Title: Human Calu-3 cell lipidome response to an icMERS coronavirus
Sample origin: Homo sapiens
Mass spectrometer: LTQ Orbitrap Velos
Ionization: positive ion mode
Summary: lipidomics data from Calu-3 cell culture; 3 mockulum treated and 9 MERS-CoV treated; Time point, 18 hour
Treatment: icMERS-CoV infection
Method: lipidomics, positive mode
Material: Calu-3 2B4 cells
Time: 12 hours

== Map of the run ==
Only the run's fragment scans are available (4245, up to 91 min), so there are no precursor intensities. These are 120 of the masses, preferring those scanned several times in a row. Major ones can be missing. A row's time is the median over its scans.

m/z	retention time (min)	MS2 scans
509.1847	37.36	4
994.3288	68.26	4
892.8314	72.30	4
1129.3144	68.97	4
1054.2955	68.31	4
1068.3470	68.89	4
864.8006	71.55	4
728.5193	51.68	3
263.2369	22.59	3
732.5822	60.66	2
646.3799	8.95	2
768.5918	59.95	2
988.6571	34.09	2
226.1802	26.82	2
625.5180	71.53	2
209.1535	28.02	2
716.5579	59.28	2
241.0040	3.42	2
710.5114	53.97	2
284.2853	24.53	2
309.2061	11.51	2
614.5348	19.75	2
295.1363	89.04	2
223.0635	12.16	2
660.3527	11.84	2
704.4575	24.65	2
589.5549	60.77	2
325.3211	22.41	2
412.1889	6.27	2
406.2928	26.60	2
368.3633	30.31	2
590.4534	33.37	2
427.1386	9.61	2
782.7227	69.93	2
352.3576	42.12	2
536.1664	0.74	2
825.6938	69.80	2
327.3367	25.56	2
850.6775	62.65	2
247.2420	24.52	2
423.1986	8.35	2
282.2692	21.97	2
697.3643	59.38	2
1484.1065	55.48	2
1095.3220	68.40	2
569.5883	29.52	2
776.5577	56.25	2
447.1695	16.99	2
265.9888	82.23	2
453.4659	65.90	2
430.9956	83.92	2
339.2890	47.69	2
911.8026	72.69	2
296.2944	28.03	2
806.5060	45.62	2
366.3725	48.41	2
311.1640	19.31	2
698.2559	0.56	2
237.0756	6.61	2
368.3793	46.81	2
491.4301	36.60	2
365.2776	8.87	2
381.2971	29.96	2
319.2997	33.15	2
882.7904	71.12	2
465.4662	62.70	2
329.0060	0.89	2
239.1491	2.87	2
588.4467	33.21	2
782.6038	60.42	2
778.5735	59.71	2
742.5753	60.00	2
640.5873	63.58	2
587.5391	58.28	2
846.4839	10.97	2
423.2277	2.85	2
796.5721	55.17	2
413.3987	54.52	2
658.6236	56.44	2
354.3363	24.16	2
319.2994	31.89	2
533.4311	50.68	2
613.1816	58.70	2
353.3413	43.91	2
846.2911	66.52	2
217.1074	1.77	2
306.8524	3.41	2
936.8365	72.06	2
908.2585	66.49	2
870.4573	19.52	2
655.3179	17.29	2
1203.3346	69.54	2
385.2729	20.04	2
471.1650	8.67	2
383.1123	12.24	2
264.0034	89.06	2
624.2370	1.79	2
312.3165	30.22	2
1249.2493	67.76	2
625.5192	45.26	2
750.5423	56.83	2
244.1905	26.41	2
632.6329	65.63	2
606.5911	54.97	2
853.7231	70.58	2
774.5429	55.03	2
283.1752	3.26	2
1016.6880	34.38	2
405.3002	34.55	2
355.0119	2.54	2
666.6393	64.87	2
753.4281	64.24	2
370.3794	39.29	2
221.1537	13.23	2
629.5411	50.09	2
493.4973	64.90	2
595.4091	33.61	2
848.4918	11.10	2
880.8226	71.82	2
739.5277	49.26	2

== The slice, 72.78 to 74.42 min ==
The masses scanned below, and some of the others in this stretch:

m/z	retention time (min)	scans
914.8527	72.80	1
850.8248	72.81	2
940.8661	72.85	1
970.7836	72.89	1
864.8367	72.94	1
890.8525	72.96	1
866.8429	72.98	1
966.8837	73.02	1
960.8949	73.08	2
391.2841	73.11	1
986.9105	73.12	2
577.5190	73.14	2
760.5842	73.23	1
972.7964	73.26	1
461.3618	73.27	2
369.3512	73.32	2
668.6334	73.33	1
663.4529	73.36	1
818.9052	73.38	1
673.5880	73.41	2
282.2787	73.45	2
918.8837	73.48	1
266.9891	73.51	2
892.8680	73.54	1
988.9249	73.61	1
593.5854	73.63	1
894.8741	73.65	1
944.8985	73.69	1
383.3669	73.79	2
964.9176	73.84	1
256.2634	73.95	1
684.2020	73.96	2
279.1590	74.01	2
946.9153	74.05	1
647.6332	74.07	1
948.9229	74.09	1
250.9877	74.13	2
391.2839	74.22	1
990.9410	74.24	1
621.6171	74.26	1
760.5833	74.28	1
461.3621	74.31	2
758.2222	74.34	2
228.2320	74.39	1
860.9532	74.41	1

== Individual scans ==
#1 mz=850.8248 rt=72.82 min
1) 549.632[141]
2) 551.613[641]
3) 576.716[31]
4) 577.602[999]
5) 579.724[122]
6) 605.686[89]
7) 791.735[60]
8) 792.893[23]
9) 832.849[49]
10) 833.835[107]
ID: Tentative composition C54H108NO5+. A better scan would help confirm this.

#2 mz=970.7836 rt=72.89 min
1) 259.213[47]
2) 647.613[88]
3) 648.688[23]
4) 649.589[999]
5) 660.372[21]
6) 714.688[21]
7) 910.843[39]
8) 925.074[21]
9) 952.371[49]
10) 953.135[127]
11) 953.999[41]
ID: Tentative composition C63H104NO6+.

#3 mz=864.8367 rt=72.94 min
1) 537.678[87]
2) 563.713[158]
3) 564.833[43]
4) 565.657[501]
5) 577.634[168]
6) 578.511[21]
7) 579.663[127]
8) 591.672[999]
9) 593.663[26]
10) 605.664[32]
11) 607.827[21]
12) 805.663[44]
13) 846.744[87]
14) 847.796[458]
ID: Tentative composition C55H110NO5+. A better scan would help confirm this.

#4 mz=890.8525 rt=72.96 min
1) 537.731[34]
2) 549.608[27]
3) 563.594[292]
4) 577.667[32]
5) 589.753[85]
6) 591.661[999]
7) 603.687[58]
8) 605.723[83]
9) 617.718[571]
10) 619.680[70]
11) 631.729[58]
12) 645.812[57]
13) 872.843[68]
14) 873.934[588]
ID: Tentative composition C57H112NO5+. A better scan would help confirm this.

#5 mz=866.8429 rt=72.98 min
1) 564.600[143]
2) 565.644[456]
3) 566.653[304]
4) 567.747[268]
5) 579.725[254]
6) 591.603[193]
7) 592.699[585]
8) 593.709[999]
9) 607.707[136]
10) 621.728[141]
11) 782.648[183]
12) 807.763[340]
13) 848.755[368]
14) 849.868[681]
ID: Tentative composition C55H110NO5+. What was isolated is the M+2 isotope of that ion.

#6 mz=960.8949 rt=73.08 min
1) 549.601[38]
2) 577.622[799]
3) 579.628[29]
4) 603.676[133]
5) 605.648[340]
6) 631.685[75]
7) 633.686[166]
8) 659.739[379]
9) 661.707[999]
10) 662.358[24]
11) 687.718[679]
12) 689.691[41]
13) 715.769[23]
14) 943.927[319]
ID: Tentative composition C61H118NO6+.

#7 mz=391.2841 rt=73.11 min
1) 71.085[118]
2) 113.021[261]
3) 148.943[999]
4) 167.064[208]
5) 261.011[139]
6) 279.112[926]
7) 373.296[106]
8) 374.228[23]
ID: Tentative composition C24H39O4+. A better scan would help confirm this. Much of the strong signal is not assigned to this ion.

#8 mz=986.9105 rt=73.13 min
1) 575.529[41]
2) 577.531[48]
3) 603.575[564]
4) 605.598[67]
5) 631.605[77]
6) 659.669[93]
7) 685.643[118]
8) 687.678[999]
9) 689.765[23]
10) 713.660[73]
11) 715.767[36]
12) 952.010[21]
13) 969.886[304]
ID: The ion is C63H120NO6+.

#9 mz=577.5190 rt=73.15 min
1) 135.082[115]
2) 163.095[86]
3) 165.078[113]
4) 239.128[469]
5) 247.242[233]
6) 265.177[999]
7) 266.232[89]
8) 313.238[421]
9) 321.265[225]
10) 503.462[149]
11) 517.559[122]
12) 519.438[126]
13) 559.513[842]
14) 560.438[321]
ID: Tentative composition C37H69O4+.

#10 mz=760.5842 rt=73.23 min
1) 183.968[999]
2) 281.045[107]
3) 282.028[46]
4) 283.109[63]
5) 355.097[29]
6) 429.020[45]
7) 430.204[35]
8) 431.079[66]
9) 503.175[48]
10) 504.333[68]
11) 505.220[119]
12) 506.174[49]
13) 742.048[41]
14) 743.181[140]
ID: Tentative composition C42H83NO8P+. A better scan would help confirm this. Much of the strong signal is not assigned to this ion.

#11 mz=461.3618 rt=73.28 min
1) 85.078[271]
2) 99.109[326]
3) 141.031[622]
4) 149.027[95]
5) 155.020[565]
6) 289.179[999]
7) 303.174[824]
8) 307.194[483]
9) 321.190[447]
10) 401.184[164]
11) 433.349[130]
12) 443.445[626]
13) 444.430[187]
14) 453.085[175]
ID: C29H49O4+; most likely C29H48O4 as [M+H]+. No structure assigned. Much of the strong signal is not assigned to this ion.

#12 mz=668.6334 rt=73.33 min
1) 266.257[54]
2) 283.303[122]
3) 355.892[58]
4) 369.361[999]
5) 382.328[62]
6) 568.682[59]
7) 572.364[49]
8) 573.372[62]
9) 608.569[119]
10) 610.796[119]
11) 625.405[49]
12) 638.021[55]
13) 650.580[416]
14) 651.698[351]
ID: Tentative composition C45H82NO2+.

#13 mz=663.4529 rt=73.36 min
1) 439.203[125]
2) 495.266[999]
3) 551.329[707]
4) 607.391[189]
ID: Tentatively Tris(2,4-di-tert-butylphenyl)phosphate, CC(C)(C)c1ccc(OP(=O)(Oc2ccc(C(C)(C)C)cc2C(C)(C)C)Oc2ccc(C(C)(C)C)cc2C(C)(C)C)c(C(C)(C)C)c1 (C42H63O4P, [M+H]+). (p = 0.54). Likely class: Organic phosphoric acids and derivatives.
Chance of each structure for C42H63O4P [M+H]+: Tris(2,4-di-tert-butylphenyl)phosphate, CC(C)(C)c1ccc(OP(=O)(Oc2ccc(C(C)(C)C)cc2C(C)(C)C)Oc2ccc(C(C)(C)C)cc2C(C)(C)C)c(C(C)(C)C)c1, p=54%; tris(3,5-ditert-butylphenyl) phosphate, CC(C)(C)c1cc(OP(=O)(Oc2cc(C(C)(C)C)cc(C(C)(C)C)c2)Oc2cc(C(C)(C)C)cc(C(C)(C)C)c2)cc(C(C)(C)C)c1, p=4%; other, p=42%
Peak formulas, by exact mass: 439.203 C26H32O4P+; 495.266 C30H40O4P+; 551.329 C34H48O4P+; 607.391 C38H56O4P+ (C4H8 lost)

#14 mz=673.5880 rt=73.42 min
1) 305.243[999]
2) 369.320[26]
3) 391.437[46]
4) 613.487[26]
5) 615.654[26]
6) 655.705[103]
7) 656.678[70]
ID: The ion is C45H78NaO2+. A better scan would help confirm this.

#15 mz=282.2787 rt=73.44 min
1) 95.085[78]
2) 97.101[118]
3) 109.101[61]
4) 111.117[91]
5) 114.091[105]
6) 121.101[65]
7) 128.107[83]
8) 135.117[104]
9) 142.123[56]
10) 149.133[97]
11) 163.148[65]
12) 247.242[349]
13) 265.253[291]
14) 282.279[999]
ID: Tentatively the lipid FA 18:1 amide (C18H35NO, [M+H]+). (p = 0.61).
Peak formulas, by exact mass: 95.085 C7H11+; 97.101 C7H13+; 109.101 C8H13+; 111.117 C8H15+; 114.091 C6H12NO+; 121.101 C9H13+; 128.107 C7H14NO+; 135.117 C10H15+; 142.123 C8H16NO+; 149.133 C11H17+; 247.242 C18H31+ (H2O + NH3 lost); 265.253 C18H33O+ (NH3 lost); 282.279 C18H36NO+ (precursor)

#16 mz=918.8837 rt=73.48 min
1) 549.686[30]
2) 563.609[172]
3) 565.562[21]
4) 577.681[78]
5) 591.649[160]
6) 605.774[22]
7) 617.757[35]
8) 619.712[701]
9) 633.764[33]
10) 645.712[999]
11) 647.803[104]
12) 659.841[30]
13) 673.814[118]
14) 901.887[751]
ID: Tentative composition C59H116NO5+. (p = 0.74).
Peak formulas, by exact mass: 619.712 C44H91+

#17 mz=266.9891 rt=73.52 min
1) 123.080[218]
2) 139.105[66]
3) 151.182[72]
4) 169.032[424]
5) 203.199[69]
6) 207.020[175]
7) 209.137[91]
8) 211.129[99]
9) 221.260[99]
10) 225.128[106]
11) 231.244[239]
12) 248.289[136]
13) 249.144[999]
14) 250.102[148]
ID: Likely inorganic or metal-containing ion. A better scan would help confirm this. (p = 0.78)

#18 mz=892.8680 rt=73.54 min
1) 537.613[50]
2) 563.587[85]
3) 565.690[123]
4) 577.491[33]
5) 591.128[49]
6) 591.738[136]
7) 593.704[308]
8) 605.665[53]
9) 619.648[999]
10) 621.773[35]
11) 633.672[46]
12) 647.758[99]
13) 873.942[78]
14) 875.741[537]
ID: Tentative composition C57H114NO5+. A better scan would help confirm this.

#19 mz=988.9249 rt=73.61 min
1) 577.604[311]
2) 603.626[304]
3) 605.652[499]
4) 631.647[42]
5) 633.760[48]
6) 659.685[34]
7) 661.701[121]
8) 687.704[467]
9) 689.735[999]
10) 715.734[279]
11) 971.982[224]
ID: Tentative composition C63H122NO6+.

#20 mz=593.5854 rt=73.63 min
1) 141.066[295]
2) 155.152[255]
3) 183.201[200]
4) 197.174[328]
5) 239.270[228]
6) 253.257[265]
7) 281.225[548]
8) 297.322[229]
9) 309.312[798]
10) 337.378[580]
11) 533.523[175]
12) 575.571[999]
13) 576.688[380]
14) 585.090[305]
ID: Small ions: 141.066 C6H9N2O2+. No confident formula. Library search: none.

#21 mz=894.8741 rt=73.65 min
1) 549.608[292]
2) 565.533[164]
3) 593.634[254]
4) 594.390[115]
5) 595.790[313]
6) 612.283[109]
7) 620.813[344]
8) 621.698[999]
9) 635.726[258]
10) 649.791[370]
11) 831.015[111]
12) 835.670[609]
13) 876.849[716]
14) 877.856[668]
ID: Tentative composition C57H114NO5+. What was isolated is the M+2 isotope of that ion.

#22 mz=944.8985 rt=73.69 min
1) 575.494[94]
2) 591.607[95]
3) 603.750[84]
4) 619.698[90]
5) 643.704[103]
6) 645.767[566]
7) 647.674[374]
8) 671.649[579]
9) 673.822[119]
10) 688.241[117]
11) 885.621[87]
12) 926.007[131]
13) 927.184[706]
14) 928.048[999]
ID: Tentative composition C61H118NO5+. A better scan would help confirm this.

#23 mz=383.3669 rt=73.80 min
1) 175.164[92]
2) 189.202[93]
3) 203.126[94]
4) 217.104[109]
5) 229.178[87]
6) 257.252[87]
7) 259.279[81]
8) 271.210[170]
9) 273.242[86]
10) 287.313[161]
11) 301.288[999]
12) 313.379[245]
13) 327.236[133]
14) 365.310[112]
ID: Tentative composition C28H47+. (p = 0.66).
Peak formulas, by exact mass: 301.288 C22H37+ (C6H10 lost)

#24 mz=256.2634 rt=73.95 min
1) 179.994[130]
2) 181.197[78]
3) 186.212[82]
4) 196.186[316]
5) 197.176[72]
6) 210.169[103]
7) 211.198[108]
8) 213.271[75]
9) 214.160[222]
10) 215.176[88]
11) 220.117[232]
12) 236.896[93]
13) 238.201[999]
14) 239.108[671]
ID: Tentative composition C16H34NO+.

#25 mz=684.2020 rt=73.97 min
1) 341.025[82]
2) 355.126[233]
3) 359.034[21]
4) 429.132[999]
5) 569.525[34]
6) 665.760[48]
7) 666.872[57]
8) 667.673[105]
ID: Likely siloxane background ion. A better scan would help confirm this. (p = 0.93)

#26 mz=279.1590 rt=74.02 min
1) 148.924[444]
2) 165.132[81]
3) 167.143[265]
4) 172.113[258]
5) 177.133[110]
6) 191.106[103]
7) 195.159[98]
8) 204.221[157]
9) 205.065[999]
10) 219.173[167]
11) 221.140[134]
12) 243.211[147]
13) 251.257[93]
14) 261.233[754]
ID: Tentative composition C16H23O4+. Much of the strong signal is not assigned to this ion.

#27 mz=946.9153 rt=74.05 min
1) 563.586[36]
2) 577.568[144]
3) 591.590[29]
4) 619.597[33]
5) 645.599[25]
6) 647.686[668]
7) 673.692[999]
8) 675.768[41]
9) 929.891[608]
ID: Tentative composition C61H120NO5+. A better scan would help confirm this.

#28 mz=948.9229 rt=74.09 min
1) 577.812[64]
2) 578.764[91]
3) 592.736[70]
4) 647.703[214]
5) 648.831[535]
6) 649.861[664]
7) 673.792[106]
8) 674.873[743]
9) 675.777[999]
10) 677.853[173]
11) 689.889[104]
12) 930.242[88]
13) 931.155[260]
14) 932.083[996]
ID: Tentative composition C61H120NO5+. What was isolated is the M+2 isotope of that ion.

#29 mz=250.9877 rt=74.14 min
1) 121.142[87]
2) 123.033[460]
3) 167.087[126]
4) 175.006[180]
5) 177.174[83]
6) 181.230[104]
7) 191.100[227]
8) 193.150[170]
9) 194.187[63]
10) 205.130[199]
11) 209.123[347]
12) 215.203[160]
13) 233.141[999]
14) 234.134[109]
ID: Likely inorganic or metal-containing ion. A better scan would help confirm this. (p = 0.78)

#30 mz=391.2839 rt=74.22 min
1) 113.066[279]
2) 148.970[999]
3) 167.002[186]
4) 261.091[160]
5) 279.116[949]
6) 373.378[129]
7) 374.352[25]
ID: Tentative composition C24H39O4+. A better scan would help confirm this. Much of the strong signal is not assigned to this ion.

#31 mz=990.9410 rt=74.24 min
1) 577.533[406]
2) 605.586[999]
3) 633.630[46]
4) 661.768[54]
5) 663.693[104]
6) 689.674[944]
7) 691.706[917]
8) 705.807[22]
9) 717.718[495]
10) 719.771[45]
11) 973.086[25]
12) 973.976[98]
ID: The ion is C63H124NO6+. A better scan would help confirm this.

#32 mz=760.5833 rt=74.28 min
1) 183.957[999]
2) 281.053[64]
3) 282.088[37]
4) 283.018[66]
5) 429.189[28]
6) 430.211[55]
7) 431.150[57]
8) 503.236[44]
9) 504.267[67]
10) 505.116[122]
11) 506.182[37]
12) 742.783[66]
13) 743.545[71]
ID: Tentative composition C42H83NO8P+. A better scan would help confirm this.

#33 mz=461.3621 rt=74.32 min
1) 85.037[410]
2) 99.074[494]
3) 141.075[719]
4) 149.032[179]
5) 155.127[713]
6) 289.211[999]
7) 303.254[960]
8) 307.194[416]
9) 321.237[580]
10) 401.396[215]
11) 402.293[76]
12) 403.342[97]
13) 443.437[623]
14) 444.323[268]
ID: Tentative composition C29H49O4+. A better scan would help confirm this. Much of the strong signal is not assigned to this ion.

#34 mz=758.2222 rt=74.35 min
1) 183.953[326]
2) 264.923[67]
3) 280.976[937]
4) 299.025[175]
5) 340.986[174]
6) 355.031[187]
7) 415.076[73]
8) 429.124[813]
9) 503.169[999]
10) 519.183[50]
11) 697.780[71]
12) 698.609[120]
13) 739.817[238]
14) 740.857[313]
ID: Likely siloxane background ion. A better scan would help confirm this. (p = 0.93)

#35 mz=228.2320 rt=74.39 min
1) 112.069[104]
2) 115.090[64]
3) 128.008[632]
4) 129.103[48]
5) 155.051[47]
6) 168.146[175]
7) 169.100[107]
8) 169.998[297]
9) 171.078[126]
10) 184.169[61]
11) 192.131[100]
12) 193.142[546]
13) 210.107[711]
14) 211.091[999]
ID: Tentative composition C14H30NO+. Much of the strong signal is not assigned to this ion.

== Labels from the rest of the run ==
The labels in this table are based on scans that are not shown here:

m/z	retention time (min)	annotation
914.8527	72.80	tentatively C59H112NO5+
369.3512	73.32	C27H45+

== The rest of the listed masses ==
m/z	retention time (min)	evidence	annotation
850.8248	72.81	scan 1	tentatively C54H108NO5+
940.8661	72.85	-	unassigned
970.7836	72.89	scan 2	tentatively C63H104NO6+
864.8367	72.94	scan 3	tentatively C55H110NO5+
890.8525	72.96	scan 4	tentatively C57H112NO5+
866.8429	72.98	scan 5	perhaps an isotope peak of C55H110NO5+
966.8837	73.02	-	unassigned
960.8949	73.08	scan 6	tentatively C61H118NO6+
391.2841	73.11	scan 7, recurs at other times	tentatively C24H39O4+ (the spectrum may be mixed) (perhaps background, or a peak's tail)
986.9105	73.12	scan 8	probably C63H120NO6+
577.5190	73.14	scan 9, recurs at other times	tentatively C37H69O4+ (perhaps background, or a peak's tail)
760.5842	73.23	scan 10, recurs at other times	tentatively C42H83NO8P+ (the spectrum may be mixed) (perhaps background, or a peak's tail)
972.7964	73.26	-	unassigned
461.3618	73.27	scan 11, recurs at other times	probably C29H48O4 [M+H]+ (the spectrum may be mixed) (perhaps background, or a peak's tail)
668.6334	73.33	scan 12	tentatively C45H82NO2+
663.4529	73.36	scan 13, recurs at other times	tentatively Tris(2,4-di-tert-butylphenyl)phosphate, C42H63O4P [M+H]+, usually a lab contaminant (perhaps background, or a peak's tail)
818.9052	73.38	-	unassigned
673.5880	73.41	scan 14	probably C45H78NaO2+
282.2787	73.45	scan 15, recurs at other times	tentatively FA 18:1 amide, C18H35NO [M+H]+, usually a lab contaminant (perhaps background, or a peak's tail)
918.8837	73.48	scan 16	tentatively C59H116NO5+
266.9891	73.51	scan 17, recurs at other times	probably an inorganic or metal-containing ion (perhaps background, or a peak's tail)
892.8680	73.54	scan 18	tentatively C57H114NO5+
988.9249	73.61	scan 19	tentatively C63H122NO6+
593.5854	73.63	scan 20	unassigned
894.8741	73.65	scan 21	perhaps an isotope peak of C57H114NO5+
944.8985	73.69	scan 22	tentatively C61H118NO5+
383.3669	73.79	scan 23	tentatively C28H47+
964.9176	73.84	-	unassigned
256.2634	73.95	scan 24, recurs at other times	tentatively C16H34NO+ (perhaps background, or a peak's tail)
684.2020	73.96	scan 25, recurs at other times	probably a siloxane background ion (perhaps background, or a peak's tail)
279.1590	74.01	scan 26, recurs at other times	tentatively C16H23O4+ (the spectrum may be mixed) (perhaps background, or a peak's tail)
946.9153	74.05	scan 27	tentatively C61H120NO5+
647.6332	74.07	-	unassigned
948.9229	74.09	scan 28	perhaps an isotope peak of C61H120NO5+
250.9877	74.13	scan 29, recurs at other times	probably an inorganic or metal-containing ion (perhaps background, or a peak's tail)
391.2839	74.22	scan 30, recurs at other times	tentatively C24H39O4+ (the spectrum may be mixed) (perhaps background, or a peak's tail)
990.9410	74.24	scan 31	probably C63H124NO6+
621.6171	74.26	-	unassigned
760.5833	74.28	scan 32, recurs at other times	tentatively C42H83NO8P+ (perhaps background, or a peak's tail)
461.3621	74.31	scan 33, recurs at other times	tentatively C29H49O4+ (the spectrum may be mixed) (perhaps background, or a peak's tail)
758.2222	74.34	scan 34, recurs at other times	probably a siloxane background ion (perhaps background, or a peak's tail)
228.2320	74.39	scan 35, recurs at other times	tentatively C14H30NO+ (the spectrum may be mixed) (perhaps background, or a peak's tail)
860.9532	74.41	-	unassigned